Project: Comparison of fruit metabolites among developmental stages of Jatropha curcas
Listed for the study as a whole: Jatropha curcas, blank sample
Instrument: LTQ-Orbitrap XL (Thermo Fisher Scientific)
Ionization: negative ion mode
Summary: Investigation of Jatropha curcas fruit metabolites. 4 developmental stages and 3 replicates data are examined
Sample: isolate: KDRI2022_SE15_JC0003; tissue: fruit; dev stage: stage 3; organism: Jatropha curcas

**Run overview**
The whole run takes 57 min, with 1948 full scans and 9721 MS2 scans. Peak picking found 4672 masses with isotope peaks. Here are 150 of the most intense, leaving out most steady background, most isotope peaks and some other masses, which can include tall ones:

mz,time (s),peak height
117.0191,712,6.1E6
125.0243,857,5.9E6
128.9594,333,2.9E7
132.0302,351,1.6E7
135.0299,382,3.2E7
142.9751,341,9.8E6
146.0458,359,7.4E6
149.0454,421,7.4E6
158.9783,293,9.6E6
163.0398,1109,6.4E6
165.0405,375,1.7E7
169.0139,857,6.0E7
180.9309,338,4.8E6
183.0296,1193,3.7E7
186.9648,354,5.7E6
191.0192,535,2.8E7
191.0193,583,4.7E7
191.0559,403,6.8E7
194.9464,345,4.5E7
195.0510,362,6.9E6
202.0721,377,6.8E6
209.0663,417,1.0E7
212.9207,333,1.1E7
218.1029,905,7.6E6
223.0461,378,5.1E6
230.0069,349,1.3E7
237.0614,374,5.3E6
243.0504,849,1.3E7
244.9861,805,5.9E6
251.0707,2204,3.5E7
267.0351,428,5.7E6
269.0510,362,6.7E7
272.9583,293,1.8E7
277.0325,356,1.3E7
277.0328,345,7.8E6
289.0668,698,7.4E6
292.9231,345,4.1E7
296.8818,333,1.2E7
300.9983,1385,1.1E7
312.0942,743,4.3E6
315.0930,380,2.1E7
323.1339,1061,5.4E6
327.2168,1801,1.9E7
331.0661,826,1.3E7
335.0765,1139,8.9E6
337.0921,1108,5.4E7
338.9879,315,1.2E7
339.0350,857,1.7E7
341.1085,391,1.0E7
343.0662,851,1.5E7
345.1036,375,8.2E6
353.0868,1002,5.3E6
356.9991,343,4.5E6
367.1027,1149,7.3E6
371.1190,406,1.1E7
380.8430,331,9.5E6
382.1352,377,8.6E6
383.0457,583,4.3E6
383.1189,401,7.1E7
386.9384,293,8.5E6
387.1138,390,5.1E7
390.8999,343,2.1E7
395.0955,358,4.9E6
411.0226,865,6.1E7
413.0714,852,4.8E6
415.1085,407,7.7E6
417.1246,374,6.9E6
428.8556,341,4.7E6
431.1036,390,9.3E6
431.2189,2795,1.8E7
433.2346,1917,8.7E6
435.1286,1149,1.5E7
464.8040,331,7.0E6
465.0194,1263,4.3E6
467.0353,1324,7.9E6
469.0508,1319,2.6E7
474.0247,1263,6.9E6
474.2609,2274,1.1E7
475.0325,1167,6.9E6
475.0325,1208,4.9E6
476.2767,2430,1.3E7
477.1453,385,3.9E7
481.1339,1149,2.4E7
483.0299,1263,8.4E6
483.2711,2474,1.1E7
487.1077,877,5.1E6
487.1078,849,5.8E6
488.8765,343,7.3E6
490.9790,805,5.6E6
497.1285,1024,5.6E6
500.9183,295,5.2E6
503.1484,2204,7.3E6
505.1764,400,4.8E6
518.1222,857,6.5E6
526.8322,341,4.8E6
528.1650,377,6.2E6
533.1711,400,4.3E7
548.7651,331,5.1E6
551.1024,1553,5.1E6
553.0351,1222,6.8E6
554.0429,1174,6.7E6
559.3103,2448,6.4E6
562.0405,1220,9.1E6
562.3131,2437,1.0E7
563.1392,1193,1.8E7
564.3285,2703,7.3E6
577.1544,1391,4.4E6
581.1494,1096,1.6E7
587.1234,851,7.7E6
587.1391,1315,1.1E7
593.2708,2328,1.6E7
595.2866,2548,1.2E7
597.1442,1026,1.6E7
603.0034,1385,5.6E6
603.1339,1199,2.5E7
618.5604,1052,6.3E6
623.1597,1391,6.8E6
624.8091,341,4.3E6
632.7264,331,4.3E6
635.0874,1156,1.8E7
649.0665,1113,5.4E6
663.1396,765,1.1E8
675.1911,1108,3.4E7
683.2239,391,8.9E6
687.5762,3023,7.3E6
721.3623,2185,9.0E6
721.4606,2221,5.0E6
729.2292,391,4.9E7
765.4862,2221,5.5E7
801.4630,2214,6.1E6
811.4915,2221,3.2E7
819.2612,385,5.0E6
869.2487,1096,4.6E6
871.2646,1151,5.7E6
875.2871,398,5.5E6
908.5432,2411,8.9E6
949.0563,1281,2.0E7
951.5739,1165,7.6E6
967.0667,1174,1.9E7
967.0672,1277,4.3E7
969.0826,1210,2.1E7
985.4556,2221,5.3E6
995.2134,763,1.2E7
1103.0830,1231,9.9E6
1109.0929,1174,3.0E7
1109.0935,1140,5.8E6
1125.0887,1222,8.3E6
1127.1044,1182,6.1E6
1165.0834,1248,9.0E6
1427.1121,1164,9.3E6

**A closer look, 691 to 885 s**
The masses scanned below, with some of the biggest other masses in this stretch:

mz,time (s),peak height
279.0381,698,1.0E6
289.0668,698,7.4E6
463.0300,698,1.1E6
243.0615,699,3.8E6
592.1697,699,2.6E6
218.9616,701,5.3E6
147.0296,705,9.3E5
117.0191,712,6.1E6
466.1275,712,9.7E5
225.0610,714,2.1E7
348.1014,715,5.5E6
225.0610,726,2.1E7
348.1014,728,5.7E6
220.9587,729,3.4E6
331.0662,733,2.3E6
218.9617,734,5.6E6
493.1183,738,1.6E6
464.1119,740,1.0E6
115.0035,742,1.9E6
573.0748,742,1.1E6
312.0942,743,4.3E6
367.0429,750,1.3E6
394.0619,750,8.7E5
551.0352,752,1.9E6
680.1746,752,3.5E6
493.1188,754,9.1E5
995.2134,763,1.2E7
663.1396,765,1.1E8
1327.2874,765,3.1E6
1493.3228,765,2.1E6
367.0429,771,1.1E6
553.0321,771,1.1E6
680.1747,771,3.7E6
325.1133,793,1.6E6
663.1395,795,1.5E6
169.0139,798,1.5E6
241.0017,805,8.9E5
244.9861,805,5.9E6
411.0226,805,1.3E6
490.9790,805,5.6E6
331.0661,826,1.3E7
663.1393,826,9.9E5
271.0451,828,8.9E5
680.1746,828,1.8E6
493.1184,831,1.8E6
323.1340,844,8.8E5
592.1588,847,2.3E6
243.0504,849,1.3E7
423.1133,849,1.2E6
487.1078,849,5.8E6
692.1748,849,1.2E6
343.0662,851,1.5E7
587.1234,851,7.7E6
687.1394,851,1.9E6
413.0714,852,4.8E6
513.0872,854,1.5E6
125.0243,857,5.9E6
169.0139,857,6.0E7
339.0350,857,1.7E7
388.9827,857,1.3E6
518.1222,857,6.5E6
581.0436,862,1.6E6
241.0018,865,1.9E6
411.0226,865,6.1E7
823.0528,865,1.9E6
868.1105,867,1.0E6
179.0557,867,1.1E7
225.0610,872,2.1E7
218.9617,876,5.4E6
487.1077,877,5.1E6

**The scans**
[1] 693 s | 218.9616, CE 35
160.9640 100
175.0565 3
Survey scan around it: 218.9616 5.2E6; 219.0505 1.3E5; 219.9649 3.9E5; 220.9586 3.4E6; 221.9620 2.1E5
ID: Ion formula C8H5Cl2O3-; adduct and structure open. Some main peaks are unassigned, so the spectrum may be mixed.

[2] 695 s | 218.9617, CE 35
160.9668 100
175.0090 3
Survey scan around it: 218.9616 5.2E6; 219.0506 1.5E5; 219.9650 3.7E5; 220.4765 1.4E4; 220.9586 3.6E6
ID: Reads as inorganic or metal-containing ion.

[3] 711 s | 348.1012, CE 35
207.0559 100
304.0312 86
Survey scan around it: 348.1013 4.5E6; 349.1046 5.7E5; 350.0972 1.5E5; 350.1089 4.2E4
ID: [M-H]- of C16H19N3O4S; a weak lead is Ampicillin, CC1(C)SC2C(NC(=O)C(N)c3ccccc3)C(=O)N2C1C(=O)O or something close to it. This scan alone may not settle the call.
Peak assignments:
207.0559 C13H7N2O-

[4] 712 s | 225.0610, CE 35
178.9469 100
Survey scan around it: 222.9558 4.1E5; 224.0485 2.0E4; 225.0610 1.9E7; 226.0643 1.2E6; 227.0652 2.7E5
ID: Tentative composition C7H13O8-. This scan alone may not settle the call. Some main peaks are unassigned, so the spectrum may be mixed.

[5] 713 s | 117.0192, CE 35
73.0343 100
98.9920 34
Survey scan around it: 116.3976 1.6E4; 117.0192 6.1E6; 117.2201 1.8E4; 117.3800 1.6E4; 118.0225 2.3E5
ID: Ion formula C4H5O4-; adduct and structure open. This scan alone may not settle the call. Some main peaks are unassigned, so the spectrum may be mixed.

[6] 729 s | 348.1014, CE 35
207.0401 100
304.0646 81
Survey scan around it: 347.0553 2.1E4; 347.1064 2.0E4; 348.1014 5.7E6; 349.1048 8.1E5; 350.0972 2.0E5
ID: [M-H]- of C16H19N3O4S; a weak lead is Ampicillin, CC1(C)SC2C(NC(=O)C(N)c3ccccc3)C(=O)N2C1C(=O)O or something close to it. This scan alone may not settle the call.
Peak assignments:
207.0401 C9H7N2O4-
304.0646 C15H14NO4S- (loss of CH4N2)

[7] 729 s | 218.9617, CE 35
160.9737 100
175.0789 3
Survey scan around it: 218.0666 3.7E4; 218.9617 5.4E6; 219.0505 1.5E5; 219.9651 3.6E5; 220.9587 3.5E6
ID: Tentative composition C8H5Cl2O3-. This scan alone may not settle the call. Some main peaks are unassigned, so the spectrum may be mixed.

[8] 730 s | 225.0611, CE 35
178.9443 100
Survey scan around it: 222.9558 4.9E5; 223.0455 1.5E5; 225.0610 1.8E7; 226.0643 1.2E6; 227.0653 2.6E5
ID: Tentative composition C7H13O8-. Another ion of the same compound would help confirm this. Some main peaks are unassigned, so the spectrum may be mixed.

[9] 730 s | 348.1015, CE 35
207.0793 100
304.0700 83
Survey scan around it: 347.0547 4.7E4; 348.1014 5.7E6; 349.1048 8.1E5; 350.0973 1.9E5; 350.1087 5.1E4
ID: Tentative composition C16H18N3O4S-. This scan alone may not settle the call.

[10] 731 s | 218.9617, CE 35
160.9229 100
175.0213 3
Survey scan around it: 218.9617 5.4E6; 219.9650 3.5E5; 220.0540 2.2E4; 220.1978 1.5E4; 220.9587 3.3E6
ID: Tentative composition C8H5Cl2O3-. Some main peaks are unassigned, so the spectrum may be mixed.

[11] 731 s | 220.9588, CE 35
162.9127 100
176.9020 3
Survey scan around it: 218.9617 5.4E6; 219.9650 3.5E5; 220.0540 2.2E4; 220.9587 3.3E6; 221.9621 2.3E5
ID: Reads as inorganic or metal-containing ion. This scan alone may not settle the call.

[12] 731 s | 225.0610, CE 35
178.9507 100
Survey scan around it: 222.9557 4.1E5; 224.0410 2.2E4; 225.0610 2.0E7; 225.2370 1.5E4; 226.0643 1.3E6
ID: Tentative composition C7H13O8-. Another ion of the same compound would help confirm this. Some main peaks are unassigned, so the spectrum may be mixed.

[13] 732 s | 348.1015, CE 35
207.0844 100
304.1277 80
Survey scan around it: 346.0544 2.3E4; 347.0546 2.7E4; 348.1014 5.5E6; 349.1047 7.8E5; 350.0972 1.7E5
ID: [M-H]- of C16H19N3O4S; a weak lead is Ampicillin, CC1(C)SC2C(NC(=O)C(N)c3ccccc3)C(=O)N2C1C(=O)O or something close to it. This scan alone may not settle the call.
Peak assignments:
207.0844 C12H15OS-
304.1277 C15H18N3O4- (loss of CS)

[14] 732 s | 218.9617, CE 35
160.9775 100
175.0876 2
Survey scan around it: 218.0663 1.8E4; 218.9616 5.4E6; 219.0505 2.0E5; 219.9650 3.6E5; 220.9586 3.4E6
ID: Tentative composition C8H5Cl2O3-. Some main peaks are unassigned, so the spectrum may be mixed.

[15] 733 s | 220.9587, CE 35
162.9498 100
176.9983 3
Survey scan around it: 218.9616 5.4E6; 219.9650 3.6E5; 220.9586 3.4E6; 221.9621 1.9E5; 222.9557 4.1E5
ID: Ion formula C8H5Cl2O3-; adduct and structure open. What was isolated is the M+2 isotope of that ion.

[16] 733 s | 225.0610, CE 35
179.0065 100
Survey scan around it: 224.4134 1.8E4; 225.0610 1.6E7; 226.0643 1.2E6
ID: Tentative composition C7H13O8-. Another ion of the same compound would help confirm this. Some main peaks are unassigned, so the spectrum may be mixed.

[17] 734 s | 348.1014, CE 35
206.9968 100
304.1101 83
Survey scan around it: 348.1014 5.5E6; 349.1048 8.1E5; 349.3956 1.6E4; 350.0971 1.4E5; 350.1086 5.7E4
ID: Tentative composition C16H18N3O4S-. This scan alone may not settle the call. Some main peaks are unassigned, so the spectrum may be mixed.

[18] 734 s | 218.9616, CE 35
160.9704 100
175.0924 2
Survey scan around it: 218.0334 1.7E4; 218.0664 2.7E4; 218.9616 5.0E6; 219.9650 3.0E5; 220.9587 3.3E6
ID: Tentative composition C8H5Cl2O3-. Some main peaks are unassigned, so the spectrum may be mixed.

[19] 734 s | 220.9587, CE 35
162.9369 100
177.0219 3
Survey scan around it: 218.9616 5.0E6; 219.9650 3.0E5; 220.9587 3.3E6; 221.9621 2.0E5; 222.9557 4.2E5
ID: Tentatively 2,4-Dichlorophenoxyacetic acid, O=C(O)COc1ccc(Cl)cc1Cl (C8H6Cl2O3, [M-H]-). Class: Benzene and substituted derivatives. What was isolated is the M+2 isotope of that ion.

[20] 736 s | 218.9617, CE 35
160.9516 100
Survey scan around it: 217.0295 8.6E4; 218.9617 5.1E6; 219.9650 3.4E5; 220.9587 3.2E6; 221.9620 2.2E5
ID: Tentative composition C8H5Cl2O3-. Some main peaks are unassigned, so the spectrum may be mixed.

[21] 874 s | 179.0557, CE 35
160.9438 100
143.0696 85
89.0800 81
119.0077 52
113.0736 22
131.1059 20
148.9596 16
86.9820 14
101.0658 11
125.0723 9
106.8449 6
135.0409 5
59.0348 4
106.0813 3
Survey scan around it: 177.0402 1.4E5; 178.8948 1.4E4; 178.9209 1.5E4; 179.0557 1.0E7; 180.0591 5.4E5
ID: Tentative composition C6H11O6-. Another ion of the same compound would help confirm this. Some main peaks are unassigned, so the spectrum may be mixed.

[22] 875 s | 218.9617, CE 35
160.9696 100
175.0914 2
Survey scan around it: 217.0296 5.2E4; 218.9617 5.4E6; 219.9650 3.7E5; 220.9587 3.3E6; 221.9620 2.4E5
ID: Tentative composition C8H5Cl2O3-. Some main peaks are unassigned, so the spectrum may be mixed.

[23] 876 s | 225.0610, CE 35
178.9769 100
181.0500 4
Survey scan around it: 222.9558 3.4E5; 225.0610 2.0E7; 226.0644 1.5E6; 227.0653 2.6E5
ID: Tentative composition C7H13O8-. This scan alone may not settle the call. Some main peaks are unassigned, so the spectrum may be mixed.

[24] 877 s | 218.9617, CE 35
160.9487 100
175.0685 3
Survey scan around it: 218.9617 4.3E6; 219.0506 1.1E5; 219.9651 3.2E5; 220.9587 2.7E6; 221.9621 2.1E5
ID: Ion formula C8H5Cl2O3-; adduct and structure open. This scan alone may not settle the call. Some main peaks are unassigned, so the spectrum may be mixed.

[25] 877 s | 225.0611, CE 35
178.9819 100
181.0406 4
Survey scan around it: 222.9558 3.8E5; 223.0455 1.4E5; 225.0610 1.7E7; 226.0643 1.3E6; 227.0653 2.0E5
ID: Tentative composition C7H13O8-. This scan alone may not settle the call. Some main peaks are unassigned, so the spectrum may be mixed.

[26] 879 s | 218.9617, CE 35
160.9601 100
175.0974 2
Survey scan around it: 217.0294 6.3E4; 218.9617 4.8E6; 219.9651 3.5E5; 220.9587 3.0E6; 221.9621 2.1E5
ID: Ion formula C8H5Cl2O3-; adduct and structure open. This scan alone may not settle the call. Some main peaks are unassigned, so the spectrum may be mixed.

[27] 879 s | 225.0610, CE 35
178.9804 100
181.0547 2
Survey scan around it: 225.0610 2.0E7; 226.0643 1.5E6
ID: Tentative composition C7H13O8-. This scan alone may not settle the call. Some main peaks are unassigned, so the spectrum may be mixed.

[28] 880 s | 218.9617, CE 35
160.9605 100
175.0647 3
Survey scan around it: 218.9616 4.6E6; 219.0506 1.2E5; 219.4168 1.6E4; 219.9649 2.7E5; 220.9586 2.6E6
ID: Ion formula C8H5Cl2O3-; adduct and structure open. This scan alone may not settle the call. Some main peaks are unassigned, so the spectrum may be mixed.

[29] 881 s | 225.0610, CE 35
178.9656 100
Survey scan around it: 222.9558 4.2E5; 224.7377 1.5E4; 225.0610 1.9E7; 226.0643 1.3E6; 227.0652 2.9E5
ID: Tentative composition C7H13O8-. This scan alone may not settle the call. Some main peaks are unassigned, so the spectrum may be mixed.

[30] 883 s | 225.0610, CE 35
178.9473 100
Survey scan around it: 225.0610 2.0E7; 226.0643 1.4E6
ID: Tentative composition C7H13O8-. This scan alone may not settle the call. Some main peaks are unassigned, so the spectrum may be mixed.

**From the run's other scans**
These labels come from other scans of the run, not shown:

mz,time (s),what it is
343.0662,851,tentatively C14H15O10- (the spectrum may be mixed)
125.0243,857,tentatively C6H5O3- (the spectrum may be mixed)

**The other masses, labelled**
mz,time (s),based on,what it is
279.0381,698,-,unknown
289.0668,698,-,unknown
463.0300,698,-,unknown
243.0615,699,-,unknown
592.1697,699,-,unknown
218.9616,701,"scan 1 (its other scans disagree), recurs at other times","probably C8H5Cl2O3- (the spectrum may be mixed) (perhaps background, or a peak's tail)"
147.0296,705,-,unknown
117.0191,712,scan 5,probably C4H5O4- (the spectrum may be mixed)
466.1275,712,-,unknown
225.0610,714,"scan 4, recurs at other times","tentatively C7H13O8- (the spectrum may be mixed) (perhaps background, or a peak's tail)"
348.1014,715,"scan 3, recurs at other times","tentatively Ampicillin or an isomer, C16H19N3O4S [M-H]- (perhaps background, or a peak's tail)"
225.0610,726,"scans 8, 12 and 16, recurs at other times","tentatively C7H13O8- (the spectrum may be mixed) (perhaps background, or a peak's tail)"
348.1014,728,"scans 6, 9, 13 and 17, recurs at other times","tentatively Ampicillin or an isomer, C16H19N3O4S [M-H]- (perhaps background, or a peak's tail)"
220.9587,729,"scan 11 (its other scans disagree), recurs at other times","probably an inorganic or metal-containing ion (perhaps background, or a peak's tail)"
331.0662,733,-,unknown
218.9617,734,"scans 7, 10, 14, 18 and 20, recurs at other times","tentatively C8H5Cl2O3- (the spectrum may be mixed) (perhaps background, or a peak's tail)"
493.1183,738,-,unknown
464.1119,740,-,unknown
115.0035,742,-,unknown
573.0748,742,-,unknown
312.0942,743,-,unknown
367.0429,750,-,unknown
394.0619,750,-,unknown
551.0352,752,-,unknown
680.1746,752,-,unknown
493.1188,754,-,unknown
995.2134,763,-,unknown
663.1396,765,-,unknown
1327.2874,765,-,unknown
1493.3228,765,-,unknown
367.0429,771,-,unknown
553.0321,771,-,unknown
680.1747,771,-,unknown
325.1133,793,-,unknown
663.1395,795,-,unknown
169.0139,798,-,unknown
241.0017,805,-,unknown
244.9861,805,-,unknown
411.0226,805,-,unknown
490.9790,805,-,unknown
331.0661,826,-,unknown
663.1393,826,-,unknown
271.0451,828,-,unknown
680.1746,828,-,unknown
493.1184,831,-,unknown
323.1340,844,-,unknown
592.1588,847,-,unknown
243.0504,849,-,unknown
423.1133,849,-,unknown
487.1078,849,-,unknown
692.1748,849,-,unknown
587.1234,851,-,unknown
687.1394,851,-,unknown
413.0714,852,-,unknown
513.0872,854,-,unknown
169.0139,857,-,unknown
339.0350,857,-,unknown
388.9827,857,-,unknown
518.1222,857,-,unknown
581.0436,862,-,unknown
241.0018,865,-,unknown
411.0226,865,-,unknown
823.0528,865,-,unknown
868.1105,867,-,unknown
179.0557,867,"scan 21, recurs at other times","tentatively C6H11O6- (the spectrum may be mixed) (perhaps background, or a peak's tail)"
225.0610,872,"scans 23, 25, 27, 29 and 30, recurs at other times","tentatively C7H13O8- (the spectrum may be mixed) (perhaps background, or a peak's tail)"
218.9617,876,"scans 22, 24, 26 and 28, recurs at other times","tentatively C8H5Cl2O3- (the spectrum may be mixed) (perhaps background, or a peak's tail)"
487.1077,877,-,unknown